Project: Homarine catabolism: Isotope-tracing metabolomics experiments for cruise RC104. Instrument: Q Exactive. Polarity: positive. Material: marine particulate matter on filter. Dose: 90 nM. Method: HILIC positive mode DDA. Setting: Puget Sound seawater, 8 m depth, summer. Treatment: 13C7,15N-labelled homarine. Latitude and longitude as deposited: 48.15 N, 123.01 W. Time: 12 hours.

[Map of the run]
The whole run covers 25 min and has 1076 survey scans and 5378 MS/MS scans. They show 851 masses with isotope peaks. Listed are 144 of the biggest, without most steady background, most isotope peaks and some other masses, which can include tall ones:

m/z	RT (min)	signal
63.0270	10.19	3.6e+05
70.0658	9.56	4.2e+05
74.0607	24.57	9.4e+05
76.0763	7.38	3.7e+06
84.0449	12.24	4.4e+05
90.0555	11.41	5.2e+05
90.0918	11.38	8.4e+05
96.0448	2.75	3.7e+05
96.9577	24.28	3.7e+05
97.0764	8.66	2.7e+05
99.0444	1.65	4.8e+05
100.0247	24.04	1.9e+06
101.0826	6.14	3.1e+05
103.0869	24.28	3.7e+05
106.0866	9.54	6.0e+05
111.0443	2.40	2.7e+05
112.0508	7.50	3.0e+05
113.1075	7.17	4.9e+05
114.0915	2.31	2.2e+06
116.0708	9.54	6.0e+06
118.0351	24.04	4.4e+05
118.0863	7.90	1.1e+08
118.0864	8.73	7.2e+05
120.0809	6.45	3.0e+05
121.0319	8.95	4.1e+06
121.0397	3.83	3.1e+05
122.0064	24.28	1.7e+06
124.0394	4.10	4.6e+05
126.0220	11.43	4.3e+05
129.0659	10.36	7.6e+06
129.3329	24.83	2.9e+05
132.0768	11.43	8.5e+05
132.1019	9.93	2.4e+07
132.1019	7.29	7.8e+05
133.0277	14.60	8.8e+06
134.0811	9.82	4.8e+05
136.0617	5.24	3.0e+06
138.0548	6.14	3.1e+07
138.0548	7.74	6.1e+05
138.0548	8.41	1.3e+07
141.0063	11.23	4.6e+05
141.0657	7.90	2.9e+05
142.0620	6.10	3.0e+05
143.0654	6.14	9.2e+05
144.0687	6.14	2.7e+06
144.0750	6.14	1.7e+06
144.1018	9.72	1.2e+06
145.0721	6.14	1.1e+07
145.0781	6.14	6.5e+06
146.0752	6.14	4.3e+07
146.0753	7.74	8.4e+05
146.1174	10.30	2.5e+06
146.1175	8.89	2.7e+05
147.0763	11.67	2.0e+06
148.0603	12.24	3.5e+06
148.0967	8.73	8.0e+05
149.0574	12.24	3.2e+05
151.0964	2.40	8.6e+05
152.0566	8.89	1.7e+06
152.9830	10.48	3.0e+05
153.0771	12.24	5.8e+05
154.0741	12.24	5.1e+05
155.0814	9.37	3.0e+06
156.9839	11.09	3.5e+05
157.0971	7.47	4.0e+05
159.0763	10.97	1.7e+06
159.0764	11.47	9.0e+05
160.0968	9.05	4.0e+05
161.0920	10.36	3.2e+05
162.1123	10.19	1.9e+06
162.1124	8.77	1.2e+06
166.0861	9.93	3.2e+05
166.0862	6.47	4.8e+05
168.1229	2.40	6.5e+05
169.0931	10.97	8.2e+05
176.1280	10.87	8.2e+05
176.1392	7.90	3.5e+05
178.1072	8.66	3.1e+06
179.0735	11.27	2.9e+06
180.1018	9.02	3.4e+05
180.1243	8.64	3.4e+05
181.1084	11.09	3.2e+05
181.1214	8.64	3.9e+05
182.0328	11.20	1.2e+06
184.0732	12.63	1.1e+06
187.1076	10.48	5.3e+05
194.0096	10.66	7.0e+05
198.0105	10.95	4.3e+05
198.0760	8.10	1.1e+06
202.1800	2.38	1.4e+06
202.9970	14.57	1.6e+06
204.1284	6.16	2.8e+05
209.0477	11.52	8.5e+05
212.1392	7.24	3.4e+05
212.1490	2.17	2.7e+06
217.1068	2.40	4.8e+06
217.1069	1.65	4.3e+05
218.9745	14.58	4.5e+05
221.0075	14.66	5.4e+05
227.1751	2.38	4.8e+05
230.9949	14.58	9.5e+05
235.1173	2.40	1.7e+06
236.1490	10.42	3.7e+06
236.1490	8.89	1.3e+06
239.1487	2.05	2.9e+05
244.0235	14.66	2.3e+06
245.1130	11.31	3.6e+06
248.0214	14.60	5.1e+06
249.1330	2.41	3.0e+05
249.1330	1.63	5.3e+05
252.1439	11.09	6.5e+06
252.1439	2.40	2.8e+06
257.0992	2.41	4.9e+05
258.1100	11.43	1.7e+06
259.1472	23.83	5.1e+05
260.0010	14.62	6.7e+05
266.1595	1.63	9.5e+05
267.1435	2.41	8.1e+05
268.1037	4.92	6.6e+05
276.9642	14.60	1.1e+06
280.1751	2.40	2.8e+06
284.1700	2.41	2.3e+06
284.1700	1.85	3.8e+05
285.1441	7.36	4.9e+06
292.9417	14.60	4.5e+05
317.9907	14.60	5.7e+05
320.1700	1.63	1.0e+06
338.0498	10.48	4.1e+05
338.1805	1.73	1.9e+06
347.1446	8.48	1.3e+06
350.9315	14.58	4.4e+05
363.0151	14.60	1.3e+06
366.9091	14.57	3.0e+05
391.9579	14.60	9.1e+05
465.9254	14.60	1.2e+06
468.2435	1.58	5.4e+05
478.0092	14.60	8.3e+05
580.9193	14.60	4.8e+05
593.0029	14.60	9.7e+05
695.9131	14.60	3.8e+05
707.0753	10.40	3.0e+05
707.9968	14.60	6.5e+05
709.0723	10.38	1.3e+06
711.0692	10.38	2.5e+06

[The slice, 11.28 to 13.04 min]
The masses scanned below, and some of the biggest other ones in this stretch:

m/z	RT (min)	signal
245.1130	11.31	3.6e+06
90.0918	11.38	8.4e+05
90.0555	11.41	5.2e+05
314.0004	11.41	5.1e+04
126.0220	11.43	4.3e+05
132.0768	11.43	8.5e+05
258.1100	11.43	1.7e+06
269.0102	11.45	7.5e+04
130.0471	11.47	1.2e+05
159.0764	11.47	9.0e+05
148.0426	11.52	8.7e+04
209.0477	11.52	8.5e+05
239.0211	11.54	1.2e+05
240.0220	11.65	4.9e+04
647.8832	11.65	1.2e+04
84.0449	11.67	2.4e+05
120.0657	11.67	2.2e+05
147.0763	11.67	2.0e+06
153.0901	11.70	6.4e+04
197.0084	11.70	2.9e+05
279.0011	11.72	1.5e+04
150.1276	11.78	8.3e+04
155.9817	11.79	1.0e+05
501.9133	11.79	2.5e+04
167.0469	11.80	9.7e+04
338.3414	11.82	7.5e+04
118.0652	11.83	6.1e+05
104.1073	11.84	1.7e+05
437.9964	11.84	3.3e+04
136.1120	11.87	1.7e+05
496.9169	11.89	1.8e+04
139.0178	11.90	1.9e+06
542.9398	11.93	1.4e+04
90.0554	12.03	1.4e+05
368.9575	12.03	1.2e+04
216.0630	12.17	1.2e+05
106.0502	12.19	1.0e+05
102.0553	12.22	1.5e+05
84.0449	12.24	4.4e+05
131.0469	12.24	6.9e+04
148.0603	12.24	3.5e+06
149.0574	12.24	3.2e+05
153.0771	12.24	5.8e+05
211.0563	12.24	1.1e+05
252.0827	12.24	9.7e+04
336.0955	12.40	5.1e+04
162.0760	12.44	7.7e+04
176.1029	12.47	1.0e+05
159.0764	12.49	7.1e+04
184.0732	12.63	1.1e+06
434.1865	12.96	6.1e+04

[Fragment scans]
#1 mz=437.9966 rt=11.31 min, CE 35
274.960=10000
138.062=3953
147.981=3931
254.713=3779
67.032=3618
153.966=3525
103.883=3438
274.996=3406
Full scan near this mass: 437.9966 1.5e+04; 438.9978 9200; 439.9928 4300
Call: Likely inorganic or metal-containing ion. (p = 0.65)

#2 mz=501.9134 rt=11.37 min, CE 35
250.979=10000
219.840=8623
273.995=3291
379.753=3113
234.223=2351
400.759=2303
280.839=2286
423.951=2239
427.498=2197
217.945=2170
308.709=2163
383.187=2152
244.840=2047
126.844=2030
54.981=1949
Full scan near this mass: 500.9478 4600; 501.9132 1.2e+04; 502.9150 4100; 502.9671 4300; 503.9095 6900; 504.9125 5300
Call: Likely inorganic or metal-containing ion. (p = 0.65)

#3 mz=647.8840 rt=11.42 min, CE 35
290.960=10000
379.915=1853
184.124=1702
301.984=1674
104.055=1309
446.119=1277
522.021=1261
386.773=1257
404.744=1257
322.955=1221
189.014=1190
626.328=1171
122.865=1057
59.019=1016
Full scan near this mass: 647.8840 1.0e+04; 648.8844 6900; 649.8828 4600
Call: Likely inorganic or metal-containing ion. A better scan would help confirm this. (p = 0.78)

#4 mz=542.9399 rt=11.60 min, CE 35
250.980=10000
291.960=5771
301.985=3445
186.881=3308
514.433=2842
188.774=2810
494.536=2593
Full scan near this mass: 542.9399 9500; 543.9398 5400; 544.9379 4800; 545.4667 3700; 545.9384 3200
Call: Likely inorganic or metal-containing ion. (p = 0.65)

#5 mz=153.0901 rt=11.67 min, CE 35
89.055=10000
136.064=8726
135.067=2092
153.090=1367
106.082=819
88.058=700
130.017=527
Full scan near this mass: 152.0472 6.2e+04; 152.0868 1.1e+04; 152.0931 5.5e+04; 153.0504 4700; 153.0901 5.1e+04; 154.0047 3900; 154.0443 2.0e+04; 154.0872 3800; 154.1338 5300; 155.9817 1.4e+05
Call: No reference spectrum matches. No formula scored well. Losses from the precursor: NH3 to 136.064.

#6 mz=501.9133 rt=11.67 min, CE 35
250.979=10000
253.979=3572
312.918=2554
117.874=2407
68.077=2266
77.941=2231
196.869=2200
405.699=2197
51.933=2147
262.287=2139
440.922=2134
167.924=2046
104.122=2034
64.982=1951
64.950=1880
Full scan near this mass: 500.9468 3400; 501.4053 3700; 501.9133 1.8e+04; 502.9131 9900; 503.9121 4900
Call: Likely inorganic or metal-containing ion. (p = 0.65)

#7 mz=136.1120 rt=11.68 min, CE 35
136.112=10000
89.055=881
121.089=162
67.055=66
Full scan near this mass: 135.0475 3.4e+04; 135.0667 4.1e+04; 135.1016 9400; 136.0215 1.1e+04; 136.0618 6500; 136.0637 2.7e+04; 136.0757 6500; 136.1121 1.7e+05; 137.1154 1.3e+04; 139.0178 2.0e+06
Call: Tentative composition C9H14N+.

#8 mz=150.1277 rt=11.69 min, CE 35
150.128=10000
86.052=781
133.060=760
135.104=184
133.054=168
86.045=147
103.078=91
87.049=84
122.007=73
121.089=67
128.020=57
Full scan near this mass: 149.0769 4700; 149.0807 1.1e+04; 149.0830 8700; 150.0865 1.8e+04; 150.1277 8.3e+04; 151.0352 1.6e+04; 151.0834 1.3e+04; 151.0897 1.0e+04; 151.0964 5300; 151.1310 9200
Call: Tentative composition C10H16N+.

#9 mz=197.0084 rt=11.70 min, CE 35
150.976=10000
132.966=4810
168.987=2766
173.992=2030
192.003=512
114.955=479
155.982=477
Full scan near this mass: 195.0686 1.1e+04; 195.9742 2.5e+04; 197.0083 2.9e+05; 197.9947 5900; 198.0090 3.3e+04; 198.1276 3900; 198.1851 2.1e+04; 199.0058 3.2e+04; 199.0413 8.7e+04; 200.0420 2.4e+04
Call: Likely inorganic or metal-containing ion. (p = 0.80)

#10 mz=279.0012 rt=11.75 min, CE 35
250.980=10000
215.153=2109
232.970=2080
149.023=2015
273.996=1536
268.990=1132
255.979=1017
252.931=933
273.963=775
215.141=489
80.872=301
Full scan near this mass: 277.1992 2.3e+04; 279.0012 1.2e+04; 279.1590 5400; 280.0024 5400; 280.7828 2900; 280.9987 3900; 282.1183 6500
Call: Likely inorganic or metal-containing ion. (p = 0.80)

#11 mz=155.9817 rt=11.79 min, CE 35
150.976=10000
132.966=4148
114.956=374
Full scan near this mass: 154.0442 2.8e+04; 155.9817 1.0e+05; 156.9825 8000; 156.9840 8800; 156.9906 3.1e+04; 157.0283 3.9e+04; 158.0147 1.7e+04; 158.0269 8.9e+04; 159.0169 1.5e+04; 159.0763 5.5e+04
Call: Likely inorganic or metal-containing ion. (p = 0.80)

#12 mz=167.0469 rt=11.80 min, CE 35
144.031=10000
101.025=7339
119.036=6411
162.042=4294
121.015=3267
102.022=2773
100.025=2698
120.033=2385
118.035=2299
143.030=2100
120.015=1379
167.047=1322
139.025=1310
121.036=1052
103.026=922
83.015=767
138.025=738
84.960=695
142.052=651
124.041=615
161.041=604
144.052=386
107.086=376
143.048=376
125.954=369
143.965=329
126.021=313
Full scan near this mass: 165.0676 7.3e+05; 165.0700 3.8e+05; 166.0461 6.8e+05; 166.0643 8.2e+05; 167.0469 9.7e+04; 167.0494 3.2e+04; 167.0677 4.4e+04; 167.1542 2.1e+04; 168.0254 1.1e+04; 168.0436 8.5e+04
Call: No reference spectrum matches. No formula scored well. The spectrum may be mixed.

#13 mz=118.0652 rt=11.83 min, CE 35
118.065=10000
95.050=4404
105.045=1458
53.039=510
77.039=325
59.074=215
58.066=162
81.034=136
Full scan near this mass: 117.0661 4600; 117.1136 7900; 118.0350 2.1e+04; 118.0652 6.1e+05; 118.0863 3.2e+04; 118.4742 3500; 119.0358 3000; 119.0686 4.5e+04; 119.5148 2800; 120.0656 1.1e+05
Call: Tentative composition C8H8N+.

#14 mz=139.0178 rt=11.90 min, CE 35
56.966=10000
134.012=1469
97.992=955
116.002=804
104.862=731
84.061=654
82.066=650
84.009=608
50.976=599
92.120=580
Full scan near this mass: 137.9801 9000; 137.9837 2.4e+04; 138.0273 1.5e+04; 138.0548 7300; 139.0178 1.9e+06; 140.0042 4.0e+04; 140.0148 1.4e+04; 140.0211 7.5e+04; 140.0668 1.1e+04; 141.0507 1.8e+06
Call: Likely inorganic or metal-containing ion. A better scan would help confirm this. (p = 0.78)

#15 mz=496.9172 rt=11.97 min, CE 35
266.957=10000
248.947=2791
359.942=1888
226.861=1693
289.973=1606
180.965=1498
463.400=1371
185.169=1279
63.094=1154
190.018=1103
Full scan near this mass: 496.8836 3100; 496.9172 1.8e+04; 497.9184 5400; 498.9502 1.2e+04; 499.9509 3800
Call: Likely inorganic or metal-containing ion. (p = 0.80)

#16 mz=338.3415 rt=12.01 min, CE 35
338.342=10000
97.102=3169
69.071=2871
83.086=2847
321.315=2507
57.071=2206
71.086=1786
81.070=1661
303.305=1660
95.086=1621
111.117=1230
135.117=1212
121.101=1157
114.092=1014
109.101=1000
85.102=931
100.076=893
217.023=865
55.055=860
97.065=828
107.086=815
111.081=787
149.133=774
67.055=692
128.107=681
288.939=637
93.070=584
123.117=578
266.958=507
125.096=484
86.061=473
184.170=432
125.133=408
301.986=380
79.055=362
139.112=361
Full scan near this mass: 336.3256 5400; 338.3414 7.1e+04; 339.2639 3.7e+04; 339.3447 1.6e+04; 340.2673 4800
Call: Probably FA 22:1 amide, C22H43NO, as [M+H]+. (p = 0.85).
Peak assignments: 55.055 C4H7+; 57.071 C4H9+; 67.055 C5H7+; 69.071 C5H9+; 71.086 C5H11+; 79.055 C6H7+; 81.070 C6H9+; 83.086 C6H11+; 85.102 C6H13+; 86.061 C4H8NO+; 93.070 C7H9+; 95.086 C7H11+; 97.065 C6H9O+; 97.102 C7H13+; 100.076 C5H10NO+; 107.086 C8H11+; 109.101 C8H13+; 111.081 C7H11O+; 111.117 C8H15+; 114.092 C6H12NO+; 121.101 C9H13+; 123.117 C9H15+; 125.096 C8H13O+; 125.133 C9H17+; 128.107 C7H14NO+; 135.117 C10H15+; 139.112 C9H15O+; 149.133 C11H17+; 184.170 C11H22NO+; 303.305 C22H39+; 321.315 C22H41O+; 338.342 C22H44NO+ (precursor)

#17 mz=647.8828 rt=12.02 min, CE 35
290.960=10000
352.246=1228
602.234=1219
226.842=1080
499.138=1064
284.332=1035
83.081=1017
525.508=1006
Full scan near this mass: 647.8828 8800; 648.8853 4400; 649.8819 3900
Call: Likely inorganic or metal-containing ion. A better scan would help confirm this. (p = 0.78)

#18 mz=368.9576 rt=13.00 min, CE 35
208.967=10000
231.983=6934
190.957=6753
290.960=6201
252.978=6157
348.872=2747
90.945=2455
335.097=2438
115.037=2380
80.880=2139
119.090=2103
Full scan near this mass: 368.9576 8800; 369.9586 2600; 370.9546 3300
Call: Likely inorganic or metal-containing ion. (p = 0.80)

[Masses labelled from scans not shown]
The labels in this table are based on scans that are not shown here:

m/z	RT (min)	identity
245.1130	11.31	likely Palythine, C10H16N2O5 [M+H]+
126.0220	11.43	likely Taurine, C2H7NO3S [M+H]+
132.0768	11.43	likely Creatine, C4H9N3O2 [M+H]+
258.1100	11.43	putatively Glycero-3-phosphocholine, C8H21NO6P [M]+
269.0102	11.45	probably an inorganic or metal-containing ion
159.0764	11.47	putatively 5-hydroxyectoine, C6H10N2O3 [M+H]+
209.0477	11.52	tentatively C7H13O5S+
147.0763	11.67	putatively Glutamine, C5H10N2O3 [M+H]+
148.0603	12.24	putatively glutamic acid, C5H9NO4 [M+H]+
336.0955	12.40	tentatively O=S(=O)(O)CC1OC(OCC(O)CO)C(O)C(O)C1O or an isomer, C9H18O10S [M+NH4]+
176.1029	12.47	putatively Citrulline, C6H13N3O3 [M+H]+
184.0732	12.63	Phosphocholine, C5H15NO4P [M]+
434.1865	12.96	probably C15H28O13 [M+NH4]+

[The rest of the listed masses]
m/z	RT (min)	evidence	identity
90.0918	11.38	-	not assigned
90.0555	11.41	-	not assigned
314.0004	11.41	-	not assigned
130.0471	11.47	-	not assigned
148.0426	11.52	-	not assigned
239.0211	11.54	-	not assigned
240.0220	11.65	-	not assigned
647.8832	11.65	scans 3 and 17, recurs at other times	probably an inorganic or metal-containing ion (perhaps background, or a peak's tail)
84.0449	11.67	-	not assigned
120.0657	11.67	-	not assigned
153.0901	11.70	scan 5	not assigned
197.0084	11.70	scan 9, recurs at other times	probably an inorganic or metal-containing ion (perhaps background, or a peak's tail)
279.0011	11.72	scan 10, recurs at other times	probably an inorganic or metal-containing ion (perhaps background, or a peak's tail)
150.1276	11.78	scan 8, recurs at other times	tentatively C10H16N+ (perhaps background, or a peak's tail)
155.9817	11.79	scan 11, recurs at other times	probably an inorganic or metal-containing ion (perhaps background, or a peak's tail)
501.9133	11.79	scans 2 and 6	probably an inorganic or metal-containing ion
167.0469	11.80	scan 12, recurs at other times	not assigned (perhaps background, or a peak's tail)
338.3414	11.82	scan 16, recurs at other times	likely FA 22:1 amide, C22H43NO [M+H]+, usually a lab contaminant (perhaps background, or a peak's tail)
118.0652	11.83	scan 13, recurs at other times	tentatively C8H8N+ (perhaps background, or a peak's tail)
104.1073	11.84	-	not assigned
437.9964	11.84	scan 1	probably an inorganic or metal-containing ion
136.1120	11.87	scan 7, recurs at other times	tentatively C9H14N+ (perhaps background, or a peak's tail)
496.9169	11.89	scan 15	probably an inorganic or metal-containing ion
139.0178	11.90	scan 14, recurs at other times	probably an inorganic or metal-containing ion (perhaps background, or a peak's tail)
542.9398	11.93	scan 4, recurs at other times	probably an inorganic or metal-containing ion (perhaps background, or a peak's tail)
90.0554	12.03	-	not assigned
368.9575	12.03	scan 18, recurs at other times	probably an inorganic or metal-containing ion (perhaps background, or a peak's tail)
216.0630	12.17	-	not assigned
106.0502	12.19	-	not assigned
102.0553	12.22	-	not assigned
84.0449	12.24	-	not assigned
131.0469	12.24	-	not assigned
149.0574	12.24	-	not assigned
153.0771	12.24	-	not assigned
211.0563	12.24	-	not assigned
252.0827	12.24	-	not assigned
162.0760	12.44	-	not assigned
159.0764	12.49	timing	probably [M+H-NH3]+ of the molecule that gives 176.1029 (putatively Citrulline)

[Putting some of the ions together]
- At 12.47 min, 2 masses probably come from one molecule, putatively Citrulline (C6H13N3O3): 176.1029 [M+H]+ and 159.0764 [M+H-NH3]+.